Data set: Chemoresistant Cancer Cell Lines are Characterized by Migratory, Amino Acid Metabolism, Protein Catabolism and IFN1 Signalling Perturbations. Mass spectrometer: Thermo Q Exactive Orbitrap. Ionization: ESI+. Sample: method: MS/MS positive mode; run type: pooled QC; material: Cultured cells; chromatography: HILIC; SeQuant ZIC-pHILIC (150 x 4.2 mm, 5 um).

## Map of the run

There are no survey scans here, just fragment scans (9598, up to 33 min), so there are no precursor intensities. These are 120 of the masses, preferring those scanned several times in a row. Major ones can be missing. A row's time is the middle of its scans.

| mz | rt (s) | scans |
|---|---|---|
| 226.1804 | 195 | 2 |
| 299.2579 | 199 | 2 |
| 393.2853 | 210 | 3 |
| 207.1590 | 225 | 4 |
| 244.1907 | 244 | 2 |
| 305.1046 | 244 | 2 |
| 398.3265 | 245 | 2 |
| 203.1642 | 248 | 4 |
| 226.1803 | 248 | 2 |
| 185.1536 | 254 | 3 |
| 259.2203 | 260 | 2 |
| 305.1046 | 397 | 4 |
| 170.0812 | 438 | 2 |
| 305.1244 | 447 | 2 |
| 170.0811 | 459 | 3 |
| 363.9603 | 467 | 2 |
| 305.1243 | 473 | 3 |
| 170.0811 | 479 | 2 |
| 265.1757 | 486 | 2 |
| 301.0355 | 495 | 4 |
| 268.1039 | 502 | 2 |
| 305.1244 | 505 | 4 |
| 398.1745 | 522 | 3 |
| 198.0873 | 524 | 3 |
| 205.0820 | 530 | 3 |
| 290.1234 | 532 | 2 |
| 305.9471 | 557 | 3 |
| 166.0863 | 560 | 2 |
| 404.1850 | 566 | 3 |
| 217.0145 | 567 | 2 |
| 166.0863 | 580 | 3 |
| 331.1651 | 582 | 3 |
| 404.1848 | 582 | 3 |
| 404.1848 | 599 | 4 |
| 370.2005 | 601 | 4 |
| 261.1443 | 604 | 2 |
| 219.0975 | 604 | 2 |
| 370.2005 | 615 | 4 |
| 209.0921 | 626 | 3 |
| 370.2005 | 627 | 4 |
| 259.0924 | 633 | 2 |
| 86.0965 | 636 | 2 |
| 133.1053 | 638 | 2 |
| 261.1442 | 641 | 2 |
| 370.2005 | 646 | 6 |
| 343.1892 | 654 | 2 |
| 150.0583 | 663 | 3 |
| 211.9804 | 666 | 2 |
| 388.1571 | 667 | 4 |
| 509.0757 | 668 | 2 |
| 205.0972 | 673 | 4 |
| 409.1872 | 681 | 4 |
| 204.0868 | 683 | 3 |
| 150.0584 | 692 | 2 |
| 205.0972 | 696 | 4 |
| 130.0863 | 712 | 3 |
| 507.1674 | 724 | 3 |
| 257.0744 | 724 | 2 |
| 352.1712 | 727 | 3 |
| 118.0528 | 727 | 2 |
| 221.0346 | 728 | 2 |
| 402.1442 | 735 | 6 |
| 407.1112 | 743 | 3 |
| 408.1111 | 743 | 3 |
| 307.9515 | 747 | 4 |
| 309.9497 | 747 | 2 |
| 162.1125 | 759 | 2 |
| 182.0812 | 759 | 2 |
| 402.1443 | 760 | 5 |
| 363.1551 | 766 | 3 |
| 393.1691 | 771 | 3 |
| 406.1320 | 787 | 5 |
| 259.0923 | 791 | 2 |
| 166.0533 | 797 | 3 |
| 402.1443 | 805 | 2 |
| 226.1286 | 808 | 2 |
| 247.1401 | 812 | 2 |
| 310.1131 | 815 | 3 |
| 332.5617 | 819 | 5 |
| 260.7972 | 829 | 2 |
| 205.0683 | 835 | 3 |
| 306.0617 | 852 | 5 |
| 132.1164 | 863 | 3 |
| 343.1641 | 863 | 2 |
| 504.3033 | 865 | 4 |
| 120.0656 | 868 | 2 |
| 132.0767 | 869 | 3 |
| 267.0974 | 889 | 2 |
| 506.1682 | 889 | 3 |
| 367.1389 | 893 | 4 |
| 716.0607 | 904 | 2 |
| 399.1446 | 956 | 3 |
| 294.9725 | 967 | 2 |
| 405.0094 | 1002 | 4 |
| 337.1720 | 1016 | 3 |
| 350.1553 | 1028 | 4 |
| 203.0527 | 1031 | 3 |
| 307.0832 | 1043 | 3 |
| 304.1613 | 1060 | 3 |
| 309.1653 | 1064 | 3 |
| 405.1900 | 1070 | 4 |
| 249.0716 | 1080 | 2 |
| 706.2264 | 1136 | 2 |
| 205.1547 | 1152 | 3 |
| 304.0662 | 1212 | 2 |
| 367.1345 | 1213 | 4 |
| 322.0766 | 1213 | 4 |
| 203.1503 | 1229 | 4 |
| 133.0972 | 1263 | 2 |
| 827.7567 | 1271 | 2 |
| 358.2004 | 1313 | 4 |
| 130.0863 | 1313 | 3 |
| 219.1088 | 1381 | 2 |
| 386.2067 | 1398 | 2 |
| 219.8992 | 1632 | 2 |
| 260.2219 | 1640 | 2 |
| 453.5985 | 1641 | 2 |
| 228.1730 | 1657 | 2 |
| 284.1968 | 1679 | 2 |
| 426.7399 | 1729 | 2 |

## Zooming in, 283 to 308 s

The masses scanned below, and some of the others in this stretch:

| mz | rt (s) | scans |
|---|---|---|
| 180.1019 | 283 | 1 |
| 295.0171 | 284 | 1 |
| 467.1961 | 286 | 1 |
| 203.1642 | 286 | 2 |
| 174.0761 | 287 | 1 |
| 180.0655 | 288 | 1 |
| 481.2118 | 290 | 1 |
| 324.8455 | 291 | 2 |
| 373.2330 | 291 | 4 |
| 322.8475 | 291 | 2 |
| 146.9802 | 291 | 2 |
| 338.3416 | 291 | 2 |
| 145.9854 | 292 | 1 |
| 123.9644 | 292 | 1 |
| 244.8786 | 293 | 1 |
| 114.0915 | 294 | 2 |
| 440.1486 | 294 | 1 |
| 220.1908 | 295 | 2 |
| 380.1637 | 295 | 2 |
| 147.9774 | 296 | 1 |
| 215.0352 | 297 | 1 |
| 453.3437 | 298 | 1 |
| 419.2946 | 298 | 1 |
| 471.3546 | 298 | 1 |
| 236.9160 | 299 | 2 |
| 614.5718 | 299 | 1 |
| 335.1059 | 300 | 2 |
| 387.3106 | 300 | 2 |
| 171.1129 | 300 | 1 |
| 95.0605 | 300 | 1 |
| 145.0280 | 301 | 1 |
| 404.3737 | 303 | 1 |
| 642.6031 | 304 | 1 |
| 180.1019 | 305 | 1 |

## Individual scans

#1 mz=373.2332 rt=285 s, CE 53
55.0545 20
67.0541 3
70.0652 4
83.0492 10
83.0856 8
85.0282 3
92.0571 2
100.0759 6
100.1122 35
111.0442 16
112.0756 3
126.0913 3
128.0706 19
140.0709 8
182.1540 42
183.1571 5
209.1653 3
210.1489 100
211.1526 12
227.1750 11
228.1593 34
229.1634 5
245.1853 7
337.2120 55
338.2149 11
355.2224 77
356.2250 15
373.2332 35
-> Composition C18H33N2O6+; not identified further.
Peak assignments: 55.0545 C4H7+; 70.0652 C4H8N+; 83.0492 C5H7O+; 83.0856 C6H11+; 100.0759 C5H10NO+; 100.1122 C6H14N+; 111.0442 C6H7O2+; 128.0706 C6H10NO2+; 140.0709 C7H10NO2+; 182.1540 C11H20NO+ (loss of C7H13NO5); 210.1489 C12H20NO2+ (loss of C6H13NO4); 227.1750 C12H23N2O2+ (loss of C6H10O4); 228.1593 C12H22NO3+ (loss of C6H11NO3); 245.1853 C12H25N2O3+ (loss of C6H8O3); 337.2120 C18H29N2O4+ (loss of 2 H2O); 355.2224 C18H31N2O5+ (loss of H2O); 373.2332 C18H33N2O6+ (precursor)

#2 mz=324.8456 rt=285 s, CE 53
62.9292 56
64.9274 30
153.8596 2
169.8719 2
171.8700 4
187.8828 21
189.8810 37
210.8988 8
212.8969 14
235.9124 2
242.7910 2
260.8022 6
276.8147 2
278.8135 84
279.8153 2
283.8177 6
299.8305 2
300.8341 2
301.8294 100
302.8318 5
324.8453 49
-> Likely inorganic or metal-containing ion.

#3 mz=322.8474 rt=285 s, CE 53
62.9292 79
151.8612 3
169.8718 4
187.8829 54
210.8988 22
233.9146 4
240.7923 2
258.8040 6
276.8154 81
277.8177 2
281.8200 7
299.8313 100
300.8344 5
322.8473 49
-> Likely inorganic or metal-containing ion.

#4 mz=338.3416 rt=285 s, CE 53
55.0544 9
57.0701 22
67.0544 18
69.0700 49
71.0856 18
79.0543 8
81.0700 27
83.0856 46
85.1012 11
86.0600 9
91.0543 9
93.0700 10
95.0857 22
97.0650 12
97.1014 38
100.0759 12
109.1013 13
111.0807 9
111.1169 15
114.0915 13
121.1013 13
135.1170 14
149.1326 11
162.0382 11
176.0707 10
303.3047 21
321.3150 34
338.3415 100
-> C22H44NO+; most likely C22H43NO as [M+H]+. No structure assigned.
Peak assignments: 55.0544 C4H7+; 57.0701 C4H9+; 67.0544 C5H7+; 69.0700 C5H9+; 71.0856 C5H11+; 79.0543 C6H7+; 81.0700 C6H9+; 83.0856 C6H11+; 85.1012 C6H13+; 86.0600 C4H8NO+; 91.0543 C7H7+; 93.0700 C7H9+; 95.0857 C7H11+; 97.0650 C6H9O+; 97.1014 C7H13+; 100.0759 C5H10NO+; 109.1013 C8H13+; 111.0807 C7H11O+; 111.1169 C8H15+; 114.0915 C6H12NO+; 121.1013 C9H13+; 135.1170 C10H15+; 149.1326 C11H17+; 303.3047 C22H39+ (loss of H2O + NH3); 321.3150 C22H41O+ (loss of NH3); 338.3415 C22H44NO+ (precursor)

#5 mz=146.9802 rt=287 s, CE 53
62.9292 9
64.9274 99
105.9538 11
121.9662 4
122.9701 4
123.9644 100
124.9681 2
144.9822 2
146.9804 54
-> Likely inorganic or metal-containing ion.

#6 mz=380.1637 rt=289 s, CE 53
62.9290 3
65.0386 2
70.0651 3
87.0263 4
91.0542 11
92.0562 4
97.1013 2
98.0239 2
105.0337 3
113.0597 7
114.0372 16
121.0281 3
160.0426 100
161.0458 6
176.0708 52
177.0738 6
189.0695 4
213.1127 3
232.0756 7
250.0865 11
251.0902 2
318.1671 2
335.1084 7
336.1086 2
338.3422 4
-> Formula candidates: C18H26N3O4S+ 0.84. If right, neutral C18H25N3O4S, [M+H]+. Assuming C18H26N3O4S+: assigned product ions: 176.0708 C10H10NO2+, 160.0426 C6H10NO2S+, 114.0372 C5H8NS+, 113.0597 C6H9O2+, 91.0542 C7H7+, 87.0263 C4H7S+. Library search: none.

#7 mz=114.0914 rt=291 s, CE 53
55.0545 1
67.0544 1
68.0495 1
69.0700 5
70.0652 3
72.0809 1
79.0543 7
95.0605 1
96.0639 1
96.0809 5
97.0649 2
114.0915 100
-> Composition C6H12NO+; not identified further.
Peak assignments: 55.0545 C4H7+ (loss of C2H5NO); 67.0544 C5H7+ (loss of CH5NO); 68.0495 C4H6N+ (loss of C2H6O); 69.0700 C5H9+ (loss of CH3NO); 70.0652 C4H8N+ (loss of C2H4O); 72.0809 C4H10N+ (loss of C2H2O); 79.0543 C6H7+ (loss of H2O + NH3); 96.0809 C6H10N+ (loss of H2O); 97.0649 C6H9O+ (loss of NH3); 114.0915 C6H12NO+ (precursor)

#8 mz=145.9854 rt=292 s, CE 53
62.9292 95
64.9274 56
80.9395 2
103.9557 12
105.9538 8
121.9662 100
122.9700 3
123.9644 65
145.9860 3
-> Likely inorganic or metal-containing ion.

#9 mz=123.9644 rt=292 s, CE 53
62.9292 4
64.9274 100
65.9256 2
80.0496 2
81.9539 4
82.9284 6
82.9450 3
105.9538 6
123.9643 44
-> Likely inorganic or metal-containing ion.

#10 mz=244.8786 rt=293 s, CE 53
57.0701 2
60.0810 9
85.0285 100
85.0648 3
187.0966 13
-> No confident formula. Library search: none.

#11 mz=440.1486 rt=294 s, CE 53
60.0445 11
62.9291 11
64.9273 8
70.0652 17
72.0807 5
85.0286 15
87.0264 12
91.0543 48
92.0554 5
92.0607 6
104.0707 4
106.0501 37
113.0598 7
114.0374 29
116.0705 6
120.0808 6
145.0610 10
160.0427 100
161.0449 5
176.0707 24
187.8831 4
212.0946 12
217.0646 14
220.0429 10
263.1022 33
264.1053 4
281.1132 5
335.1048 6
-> Tentative composition C19H26N3O7S+.
Peak assignments: 60.0445 C2H6NO+; 70.0652 C4H8N+; 72.0807 C4H10N+; 85.0286 C4H5O2+; 87.0264 C4H7S+; 91.0543 C7H7+; 106.0501 C3H8NO3+; 113.0598 C6H9O2+; 114.0374 C5H8NS+; 116.0705 C5H10NO2+; 120.0808 C8H10N+; 145.0610 C5H9N2O3+; 160.0427 C6H10NO2S+; 176.0707 C10H10NO2+; 220.0429 C11H10NO2S+; 263.1022 C13H15N2O4+ (loss of C6H11NO3S); 281.1132 C13H17N2O5+ (loss of C6H9NO2S)
Chance of each structure for C19H25N3O7S [M+H]+: CC1(C)SC(C(NC(=O)Cc2ccccc2)C(=O)NC(CO)C(=O)O)NC1C(=O)O (in silico): 0.11; CC1(C)SC(C(N=C(O)Cc2ccccc2)C(=O)OCC(N)C(=O)O)NC1C(=O)O: 0.05; none of these: 0.84

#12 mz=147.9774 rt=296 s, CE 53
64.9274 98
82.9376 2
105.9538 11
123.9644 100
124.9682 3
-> Likely inorganic or metal-containing ion. The spectrum may be mixed.

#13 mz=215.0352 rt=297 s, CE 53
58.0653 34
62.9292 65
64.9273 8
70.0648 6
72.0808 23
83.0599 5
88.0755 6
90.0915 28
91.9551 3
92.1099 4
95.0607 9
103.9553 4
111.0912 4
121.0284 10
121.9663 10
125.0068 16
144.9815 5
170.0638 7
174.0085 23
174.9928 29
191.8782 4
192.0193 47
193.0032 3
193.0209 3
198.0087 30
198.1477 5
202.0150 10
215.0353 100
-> Losses from the precursor: NH3 to 198.0087. Low-mass fragments fit 95.0607 C5H7N2+, 58.0653 C3H8N+. No confident formula. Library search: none.

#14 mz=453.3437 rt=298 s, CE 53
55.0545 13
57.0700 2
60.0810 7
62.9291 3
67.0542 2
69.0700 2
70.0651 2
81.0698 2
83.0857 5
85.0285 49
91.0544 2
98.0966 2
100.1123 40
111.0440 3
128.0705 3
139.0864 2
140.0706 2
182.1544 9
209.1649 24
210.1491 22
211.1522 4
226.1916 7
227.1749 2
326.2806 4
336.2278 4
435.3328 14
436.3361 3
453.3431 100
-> Composition C24H45N4O4+; not identified further.
Peak assignments: 55.0545 C4H7+; 57.0700 C4H9+; 60.0810 C3H10N+; 69.0700 C5H9+; 81.0698 C6H9+; 83.0857 C6H11+; 85.0285 C4H5O2+; 100.1123 C6H14N+; 111.0440 C6H7O2+; 128.0705 C6H10NO2+; 139.0864 C7H11N2O+; 182.1544 C11H20NO+; 209.1649 C12H21N2O+; 210.1491 C12H20NO2+; 226.1916 C12H24N3O+; 326.2806 C18H36N3O2+ (loss of C6H9NO2); 336.2278 C18H30N3O3+ (loss of C6H15NO); 435.3328 C24H43N4O3+ (loss of H2O); 453.3431 C24H45N4O4+ (precursor)

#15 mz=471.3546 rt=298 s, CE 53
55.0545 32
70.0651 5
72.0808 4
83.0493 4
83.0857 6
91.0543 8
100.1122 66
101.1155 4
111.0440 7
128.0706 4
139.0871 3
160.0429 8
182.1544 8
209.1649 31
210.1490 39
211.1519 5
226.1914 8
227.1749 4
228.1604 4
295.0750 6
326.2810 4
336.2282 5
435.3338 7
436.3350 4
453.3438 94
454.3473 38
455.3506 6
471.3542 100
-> Tentatively NCCCCCCNC(=O)CCCCC(=O)NCCCCCCNC(=O)CCCCC(=O)O or a related isomer (C24H46N4O5, [M+H]+).
Peak assignments: 55.0545 C4H7+; 70.0651 C4H8N+; 72.0808 C4H10N+; 83.0493 C5H7O+; 83.0857 C6H11+; 91.0543 C7H7+; 100.1122 C6H14N+; 111.0440 C6H7O2+; 128.0706 C6H10NO2+; 182.1544 C11H20NO+; 209.1649 C12H21N2O+; 210.1490 C12H20NO2+; 226.1914 C12H24N3O+; 227.1749 C12H23N2O2+; 326.2810 C18H36N3O2+ (loss of C6H11NO3); 435.3338 C24H43N4O3+ (loss of 2 H2O); 453.3438 C24H45N4O4+ (loss of H2O); 471.3542 C24H47N4O5+ (precursor)
Chance of each structure for C24H46N4O5 [M+H]+: NCCCCCCNC(=O)CCCCC(=O)NCCCCCCNC(=O)CCCCC(=O)O: 0.40; none of these: 0.60

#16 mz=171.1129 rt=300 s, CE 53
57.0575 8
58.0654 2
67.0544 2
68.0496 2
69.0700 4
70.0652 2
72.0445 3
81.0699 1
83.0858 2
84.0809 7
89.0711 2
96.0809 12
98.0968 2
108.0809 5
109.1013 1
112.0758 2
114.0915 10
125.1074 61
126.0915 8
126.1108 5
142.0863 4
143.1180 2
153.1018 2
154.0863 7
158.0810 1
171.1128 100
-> Tentative composition C8H15N2O2+. The call may need more than this one scan.
Peak assignments: 69.0700 C5H9+ (loss of C3H6N2O2); 72.0445 C3H6NO+ (loss of C5H9NO); 84.0809 C5H10N+ (loss of C3H5NO2); 96.0809 C6H10N+ (loss of C2H5NO2); 108.0809 C7H10N+ (loss of CH5NO2); 114.0915 C6H12NO+ (loss of C2H3NO); 125.1074 C7H13N2+ (loss of CH2O2); 126.0915 C7H12NO+ (loss of CH3NO); 142.0863 C7H12NO2+ (loss of CH3N); 154.0863 C8H12NO2+ (loss of NH3); 171.1128 C8H15N2O2+ (precursor)

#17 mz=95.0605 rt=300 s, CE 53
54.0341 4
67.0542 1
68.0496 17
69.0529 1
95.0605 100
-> C5H7N2+; most likely C5H6N2 as [M+H]+. No structure assigned.
Peak assignments: 54.0341 C3H4N+ (loss of C2H3N); 68.0496 C4H6N+ (loss of HCN); 95.0605 C5H7N2+ (precursor)
Chance of each structure for C5H6N2 [M+H]+: 2-methylpyrazine, Cc1cnccn1: 0.09; 1-Vinylimidazole, C=Cn1ccnc1: 0.07; none of these: 0.84

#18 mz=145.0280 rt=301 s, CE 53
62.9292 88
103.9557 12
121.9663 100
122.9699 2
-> Likely inorganic or metal-containing ion. The spectrum may be mixed.

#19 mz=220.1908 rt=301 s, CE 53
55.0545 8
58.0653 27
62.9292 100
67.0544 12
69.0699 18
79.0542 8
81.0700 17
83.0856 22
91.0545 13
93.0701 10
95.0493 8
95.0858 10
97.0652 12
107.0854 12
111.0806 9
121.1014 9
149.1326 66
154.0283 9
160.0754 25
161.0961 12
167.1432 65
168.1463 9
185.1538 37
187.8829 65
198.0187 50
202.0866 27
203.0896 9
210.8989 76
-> Composition C11H26NO3+; not identified further. Some main peaks are unassigned, so the spectrum may be mixed.

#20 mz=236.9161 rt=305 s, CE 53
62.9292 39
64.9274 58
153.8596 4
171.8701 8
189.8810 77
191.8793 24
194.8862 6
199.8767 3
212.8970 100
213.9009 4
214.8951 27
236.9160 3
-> Likely inorganic or metal-containing ion.

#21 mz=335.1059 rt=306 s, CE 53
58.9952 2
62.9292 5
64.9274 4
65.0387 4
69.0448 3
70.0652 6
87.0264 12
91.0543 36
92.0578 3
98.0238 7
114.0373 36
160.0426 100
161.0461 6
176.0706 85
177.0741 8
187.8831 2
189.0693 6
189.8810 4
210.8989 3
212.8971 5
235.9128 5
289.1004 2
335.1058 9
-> Putatively Penicillin G (C16H18N2O4S, [M+H]+): CC1(C)SC2C(NC(=O)Cc3ccccc3)C(=O)N2C1C(=O)O.
Peak assignments: 69.0448 C3H5N2+; 70.0652 C4H8N+; 87.0264 C4H7S+; 91.0543 C7H7+ benzyl/tropylium; 98.0238 C4H4NO2+; 114.0373 C5H8NS+; 160.0426 C6H10NO2S+ (loss of C10H9NO2); 176.0706 C10H10NO2+ (loss of C6H9NO2S); 335.1058 C16H19N2O4S+ (precursor)

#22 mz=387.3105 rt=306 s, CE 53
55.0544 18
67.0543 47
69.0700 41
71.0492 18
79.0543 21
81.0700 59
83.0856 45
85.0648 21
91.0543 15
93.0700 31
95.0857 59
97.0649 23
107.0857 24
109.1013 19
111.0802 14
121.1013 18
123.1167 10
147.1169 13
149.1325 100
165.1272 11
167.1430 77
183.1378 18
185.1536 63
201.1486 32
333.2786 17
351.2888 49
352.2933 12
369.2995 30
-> C22H43O5+; most likely C22H42O5 as [M+H]+. No structure assigned.
Peak assignments: 55.0544 C4H7+; 67.0543 C5H7+; 69.0700 C5H9+; 71.0492 C4H7O+; 79.0543 C6H7+; 81.0700 C6H9+; 83.0856 C6H11+; 85.0648 C5H9O+; 91.0543 C7H7+; 93.0700 C7H9+; 95.0857 C7H11+; 97.0649 C6H9O+; 107.0857 C8H11+; 109.1013 C8H13+; 111.0802 C7H11O+; 121.1013 C9H13+; 123.1167 C9H15+; 147.1169 C11H15+; 149.1325 C11H17+; 165.1272 C11H17O+; 167.1430 C11H19O+; 183.1378 C11H19O2+; 185.1536 C11H21O2+; 201.1486 C11H21O3+ (loss of C11H22O2); 333.2786 C22H37O2+ (loss of 3 H2O); 351.2888 C22H39O3+ (loss of 2 H2O); 369.2995 C22H41O4+ (loss of H2O)

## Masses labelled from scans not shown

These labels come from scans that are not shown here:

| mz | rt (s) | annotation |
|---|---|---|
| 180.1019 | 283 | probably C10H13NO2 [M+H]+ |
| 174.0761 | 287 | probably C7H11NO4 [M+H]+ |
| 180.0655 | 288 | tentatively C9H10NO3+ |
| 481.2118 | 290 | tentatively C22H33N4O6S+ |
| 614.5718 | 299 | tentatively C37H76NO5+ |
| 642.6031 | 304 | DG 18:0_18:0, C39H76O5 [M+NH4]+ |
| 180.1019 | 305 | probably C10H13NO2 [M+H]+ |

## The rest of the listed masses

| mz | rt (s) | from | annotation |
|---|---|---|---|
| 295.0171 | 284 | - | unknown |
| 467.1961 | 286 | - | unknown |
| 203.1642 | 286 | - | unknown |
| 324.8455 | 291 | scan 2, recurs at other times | probably an inorganic or metal-containing ion (perhaps background, or a peak's tail) |
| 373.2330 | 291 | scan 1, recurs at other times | C18H33N2O6+ (perhaps background, or a peak's tail) |
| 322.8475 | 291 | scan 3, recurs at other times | probably an inorganic or metal-containing ion (perhaps background, or a peak's tail) |
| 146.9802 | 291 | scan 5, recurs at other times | probably an inorganic or metal-containing ion (perhaps background, or a peak's tail) |
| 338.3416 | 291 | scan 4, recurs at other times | probably C22H43NO [M+H]+ (perhaps background, or a peak's tail) |
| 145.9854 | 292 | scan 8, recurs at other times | probably an inorganic or metal-containing ion (perhaps background, or a peak's tail) |
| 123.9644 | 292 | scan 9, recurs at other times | probably an inorganic or metal-containing ion (perhaps background, or a peak's tail) |
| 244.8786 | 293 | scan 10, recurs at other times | unknown (perhaps background, or a peak's tail) |
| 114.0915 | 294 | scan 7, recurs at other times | C6H12NO+ (perhaps background, or a peak's tail) |
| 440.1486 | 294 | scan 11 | tentatively C19H26N3O7S+ |
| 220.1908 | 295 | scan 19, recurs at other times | probably C11H26NO3+ (the spectrum may be mixed) (perhaps background, or a peak's tail) |
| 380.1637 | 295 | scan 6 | unknown |
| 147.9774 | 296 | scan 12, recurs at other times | probably an inorganic or metal-containing ion (perhaps background, or a peak's tail) |
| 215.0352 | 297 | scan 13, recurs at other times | unknown (perhaps background, or a peak's tail) |
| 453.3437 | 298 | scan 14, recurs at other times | C24H45N4O4+ (perhaps background, or a peak's tail) |
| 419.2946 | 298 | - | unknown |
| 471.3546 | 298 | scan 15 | tentatively NCCCCCCNC(=O)CCCCC(=O)NCCCCCCNC(=O)CCCCC(=O)O or an isomer, C24H46N4O5 [M+H]+, usually a lab contaminant |
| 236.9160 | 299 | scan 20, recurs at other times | probably an inorganic or metal-containing ion (perhaps background, or a peak's tail) |
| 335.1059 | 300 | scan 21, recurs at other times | putatively Penicillin G, C16H18N2O4S [M+H]+ (perhaps background, or a peak's tail) |
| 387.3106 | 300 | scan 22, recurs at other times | probably C22H42O5 [M+H]+ (perhaps background, or a peak's tail) |
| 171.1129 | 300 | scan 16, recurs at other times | tentatively C8H15N2O2+ (perhaps background, or a peak's tail) |
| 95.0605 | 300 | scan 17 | probably C5H6N2 [M+H]+ |
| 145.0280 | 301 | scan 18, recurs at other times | probably an inorganic or metal-containing ion (perhaps background, or a peak's tail) |
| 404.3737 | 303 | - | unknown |